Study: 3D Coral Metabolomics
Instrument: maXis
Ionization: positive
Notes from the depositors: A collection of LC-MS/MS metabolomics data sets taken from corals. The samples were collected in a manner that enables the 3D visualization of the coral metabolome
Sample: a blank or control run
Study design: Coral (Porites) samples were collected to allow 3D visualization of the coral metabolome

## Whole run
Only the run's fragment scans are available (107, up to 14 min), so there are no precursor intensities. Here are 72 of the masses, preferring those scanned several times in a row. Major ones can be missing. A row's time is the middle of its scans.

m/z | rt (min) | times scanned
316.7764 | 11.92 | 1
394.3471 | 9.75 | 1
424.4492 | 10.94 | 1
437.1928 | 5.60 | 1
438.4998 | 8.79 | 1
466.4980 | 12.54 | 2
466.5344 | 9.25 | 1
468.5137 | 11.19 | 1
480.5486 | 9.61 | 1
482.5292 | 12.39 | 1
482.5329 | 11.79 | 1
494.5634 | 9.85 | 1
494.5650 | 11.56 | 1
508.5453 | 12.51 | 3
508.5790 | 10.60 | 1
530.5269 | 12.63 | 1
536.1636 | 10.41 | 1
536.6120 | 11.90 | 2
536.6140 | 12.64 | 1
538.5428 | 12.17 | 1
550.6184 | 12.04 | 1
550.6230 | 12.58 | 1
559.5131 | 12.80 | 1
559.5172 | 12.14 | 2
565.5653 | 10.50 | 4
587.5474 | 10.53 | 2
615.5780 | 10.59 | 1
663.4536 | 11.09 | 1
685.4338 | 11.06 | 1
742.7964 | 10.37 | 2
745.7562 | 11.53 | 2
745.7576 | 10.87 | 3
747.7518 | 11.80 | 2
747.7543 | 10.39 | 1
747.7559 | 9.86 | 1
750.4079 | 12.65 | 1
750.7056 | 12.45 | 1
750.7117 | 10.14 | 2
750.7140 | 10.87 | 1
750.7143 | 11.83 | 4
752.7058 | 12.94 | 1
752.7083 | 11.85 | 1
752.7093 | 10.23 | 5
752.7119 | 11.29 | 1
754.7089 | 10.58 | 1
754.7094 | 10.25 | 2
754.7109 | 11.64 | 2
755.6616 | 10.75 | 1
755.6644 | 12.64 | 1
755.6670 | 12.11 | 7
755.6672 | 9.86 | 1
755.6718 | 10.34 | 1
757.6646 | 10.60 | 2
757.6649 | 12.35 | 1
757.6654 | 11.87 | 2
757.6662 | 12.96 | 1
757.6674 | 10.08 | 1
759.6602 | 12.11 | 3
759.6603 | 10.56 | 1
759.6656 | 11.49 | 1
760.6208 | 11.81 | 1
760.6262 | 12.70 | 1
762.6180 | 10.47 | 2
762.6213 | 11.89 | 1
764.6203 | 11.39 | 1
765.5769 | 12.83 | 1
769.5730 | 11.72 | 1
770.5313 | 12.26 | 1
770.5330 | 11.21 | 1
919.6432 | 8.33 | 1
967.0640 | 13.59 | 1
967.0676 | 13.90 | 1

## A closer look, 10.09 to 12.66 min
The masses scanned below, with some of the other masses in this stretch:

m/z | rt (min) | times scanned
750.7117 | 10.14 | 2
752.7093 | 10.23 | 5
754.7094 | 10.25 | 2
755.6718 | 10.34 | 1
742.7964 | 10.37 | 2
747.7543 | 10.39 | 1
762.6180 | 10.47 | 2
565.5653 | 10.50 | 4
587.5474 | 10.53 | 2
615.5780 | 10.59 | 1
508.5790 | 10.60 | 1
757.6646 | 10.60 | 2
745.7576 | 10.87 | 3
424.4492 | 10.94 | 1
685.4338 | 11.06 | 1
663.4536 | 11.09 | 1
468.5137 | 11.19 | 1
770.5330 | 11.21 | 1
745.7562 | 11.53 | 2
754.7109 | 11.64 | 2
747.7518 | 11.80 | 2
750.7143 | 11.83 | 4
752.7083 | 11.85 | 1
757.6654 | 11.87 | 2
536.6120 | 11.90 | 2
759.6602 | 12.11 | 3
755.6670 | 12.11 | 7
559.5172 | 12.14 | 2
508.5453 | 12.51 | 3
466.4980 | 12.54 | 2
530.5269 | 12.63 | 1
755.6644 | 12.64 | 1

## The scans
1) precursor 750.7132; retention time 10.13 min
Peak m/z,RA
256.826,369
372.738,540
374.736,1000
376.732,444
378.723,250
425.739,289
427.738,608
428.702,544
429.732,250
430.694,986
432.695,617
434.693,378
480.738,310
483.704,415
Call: Ion formula probably C51H92NO2+. Much of the strong signal is not assigned to this ion.

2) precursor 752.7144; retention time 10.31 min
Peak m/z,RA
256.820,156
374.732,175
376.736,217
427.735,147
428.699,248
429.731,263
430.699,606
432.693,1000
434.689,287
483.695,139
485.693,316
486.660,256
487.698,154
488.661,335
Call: Ion formula probably C47H94NO5+. Much of the strong signal is not assigned to this ion.

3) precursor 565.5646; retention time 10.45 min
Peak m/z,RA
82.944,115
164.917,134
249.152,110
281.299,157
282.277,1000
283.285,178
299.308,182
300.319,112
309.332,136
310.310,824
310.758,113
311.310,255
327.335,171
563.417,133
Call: Ion formula probably C36H73N2O2+.

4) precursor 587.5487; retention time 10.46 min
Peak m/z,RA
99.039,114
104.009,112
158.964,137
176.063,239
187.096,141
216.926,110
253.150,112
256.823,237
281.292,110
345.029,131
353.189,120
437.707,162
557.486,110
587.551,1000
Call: Ion formula C36H72N2NaO2+; adduct and structure open. Another ion of the same compound would help confirm this. Much of the strong signal is not assigned to this ion.

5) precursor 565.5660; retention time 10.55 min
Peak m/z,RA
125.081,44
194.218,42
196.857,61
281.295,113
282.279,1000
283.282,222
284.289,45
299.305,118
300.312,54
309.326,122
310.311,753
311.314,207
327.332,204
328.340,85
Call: Tentatively N-[2-(hexadecanoylamino)ethyl]octadecanamide, CCCCCCCCCCCCCCCCCC(=O)NCCNC(=O)CCCCCCCCCCCCCCC or a related isomer (C36H72N2O2, [M+H]+). This scan alone may not settle the call.
Fragment ions:
  281.295 C18H37N2+
  282.279 C18H36NO+
  299.305 C18H39N2O+
  309.326 C20H41N2+
  310.311 C20H40NO+

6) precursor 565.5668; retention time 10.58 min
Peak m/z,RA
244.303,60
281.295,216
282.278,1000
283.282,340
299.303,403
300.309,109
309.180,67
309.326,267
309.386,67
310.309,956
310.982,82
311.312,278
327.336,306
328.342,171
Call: Likely formula C36H72N2O2 ([M+H]+, ion C36H73N2O2+).
Fragment ions:
  281.295 C18H37N2+
  282.278 C18H36NO+
  309.326 C20H41N2+
  310.309 C20H40NO+
  327.336 C20H43N2O+
Chance of each structure for C36H72N2O2 [M+H]+:
  N-[2-(hexadecanoylamino)ethyl]octadecanamide, CCCCCCCCCCCCCCCCCC(=O)NCCNC(=O)CCCCCCCCCCCCCCC (29%)
  N-[4-(hexadecanoylamino)butyl]hexadecanamide, CCCCCCCCCCCCCCCC(=O)NCCCCNC(=O)CCCCCCCCCCCCCCC (16%)
  not listed (55%)

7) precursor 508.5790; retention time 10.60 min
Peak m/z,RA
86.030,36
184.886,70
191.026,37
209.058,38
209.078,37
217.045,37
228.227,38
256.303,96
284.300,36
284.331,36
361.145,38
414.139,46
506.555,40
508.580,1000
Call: Ion formula probably C35H74N+. This spectrum alone may not be enough to confirm it.

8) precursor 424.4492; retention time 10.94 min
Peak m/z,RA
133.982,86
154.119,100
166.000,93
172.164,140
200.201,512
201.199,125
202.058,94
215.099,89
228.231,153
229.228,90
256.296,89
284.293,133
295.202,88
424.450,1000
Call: Ion formula probably C28H58NO+. This scan alone may not settle the call.

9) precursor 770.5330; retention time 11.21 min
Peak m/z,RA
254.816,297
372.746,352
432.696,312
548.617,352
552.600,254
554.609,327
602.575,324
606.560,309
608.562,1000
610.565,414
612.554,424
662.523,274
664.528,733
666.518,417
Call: Ion formula probably C42H77NO9P+. Much of the strong signal is not assigned to this ion.

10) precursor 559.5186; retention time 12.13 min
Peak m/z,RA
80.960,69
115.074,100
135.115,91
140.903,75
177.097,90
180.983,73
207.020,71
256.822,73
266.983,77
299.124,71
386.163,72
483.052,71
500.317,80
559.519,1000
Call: Ion formula probably C34H68N2NaO2+. Another ion of the same compound would help confirm this.

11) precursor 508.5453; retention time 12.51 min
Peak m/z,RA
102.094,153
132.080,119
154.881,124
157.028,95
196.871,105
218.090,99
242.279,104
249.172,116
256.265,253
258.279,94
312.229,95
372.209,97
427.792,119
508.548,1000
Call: Ion formula probably C34H70NO+.

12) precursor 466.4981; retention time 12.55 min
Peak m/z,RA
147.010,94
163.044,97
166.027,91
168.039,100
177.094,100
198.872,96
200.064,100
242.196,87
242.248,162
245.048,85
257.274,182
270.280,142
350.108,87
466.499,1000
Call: Ion formula probably C31H64NO+.

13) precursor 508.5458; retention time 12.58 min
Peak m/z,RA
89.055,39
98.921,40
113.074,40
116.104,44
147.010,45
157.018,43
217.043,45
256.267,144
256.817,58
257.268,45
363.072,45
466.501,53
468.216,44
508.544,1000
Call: Ion formula probably C34H70NO+. This scan alone may not settle the call.

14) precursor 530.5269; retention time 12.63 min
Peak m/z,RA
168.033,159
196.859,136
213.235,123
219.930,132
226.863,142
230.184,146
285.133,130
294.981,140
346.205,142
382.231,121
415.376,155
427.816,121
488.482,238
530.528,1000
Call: Ion formula probably C34H69NNaO+. Another ion of the same compound would help confirm this. Much of the strong signal is not assigned to this ion.

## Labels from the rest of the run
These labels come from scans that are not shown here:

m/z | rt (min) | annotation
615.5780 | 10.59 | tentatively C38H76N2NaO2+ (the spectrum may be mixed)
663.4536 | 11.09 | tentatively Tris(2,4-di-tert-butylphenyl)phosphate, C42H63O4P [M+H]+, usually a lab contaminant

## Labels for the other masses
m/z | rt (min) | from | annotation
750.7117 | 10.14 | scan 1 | tentatively C51H92NO2+ (the spectrum may be mixed)
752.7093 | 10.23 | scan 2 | tentatively C47H94NO5+ (the spectrum may be mixed)
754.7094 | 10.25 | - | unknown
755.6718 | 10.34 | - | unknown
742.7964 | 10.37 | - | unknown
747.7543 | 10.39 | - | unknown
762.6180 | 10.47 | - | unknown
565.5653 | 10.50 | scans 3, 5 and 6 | tentatively N-[2-(hexadecanoylamino)ethyl]octadecanamide or an isomer, C36H72N2O2 [M+H]+, usually a lab contaminant
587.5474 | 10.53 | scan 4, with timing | probably [M+Na]+ of the molecule that gives 565.5653 (tentatively N-[2-(hexadecanoylamino)ethyl]octadecanamide or an isomer), usually a lab contaminant
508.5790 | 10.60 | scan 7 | tentatively C35H74N+
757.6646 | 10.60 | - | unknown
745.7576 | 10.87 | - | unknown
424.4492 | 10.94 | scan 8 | tentatively C28H58NO+
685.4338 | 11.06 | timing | probably [M+Na]+ of the molecule that gives 663.4536 (tentatively Tris(2,4-di-tert-butylphenyl)phosphate), usually a lab contaminant
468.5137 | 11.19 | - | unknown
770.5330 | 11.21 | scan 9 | tentatively C42H77NO9P+ (the spectrum may be mixed)
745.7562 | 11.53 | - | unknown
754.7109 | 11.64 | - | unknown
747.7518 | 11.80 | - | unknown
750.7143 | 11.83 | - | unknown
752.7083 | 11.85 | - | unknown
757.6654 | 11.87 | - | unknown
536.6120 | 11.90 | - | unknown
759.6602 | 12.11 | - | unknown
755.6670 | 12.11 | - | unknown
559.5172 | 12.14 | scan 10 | tentatively C34H68N2NaO2+
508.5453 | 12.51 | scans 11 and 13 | tentatively C34H70NO+
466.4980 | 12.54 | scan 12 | tentatively C31H64NO+
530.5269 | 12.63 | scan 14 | tentatively C34H69NNaO+ (the spectrum may be mixed)
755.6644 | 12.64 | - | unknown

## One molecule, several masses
- At 10.50 min, 2 masses probably come from one molecule, tentatively N-[2-(hexadecanoylamino)ethyl]octadecanamide or an isomer (C36H72N2O2), usually a lab contaminant: 565.5653 [M+H]+ and 587.5474 [M+Na]+.
- At 11.09 min, 2 masses probably come from one molecule, tentatively Tris(2,4-di-tert-butylphenyl)phosphate (C42H63O4P), usually a lab contaminant: 663.4536 [M+H]+ and 685.4338 [M+Na]+.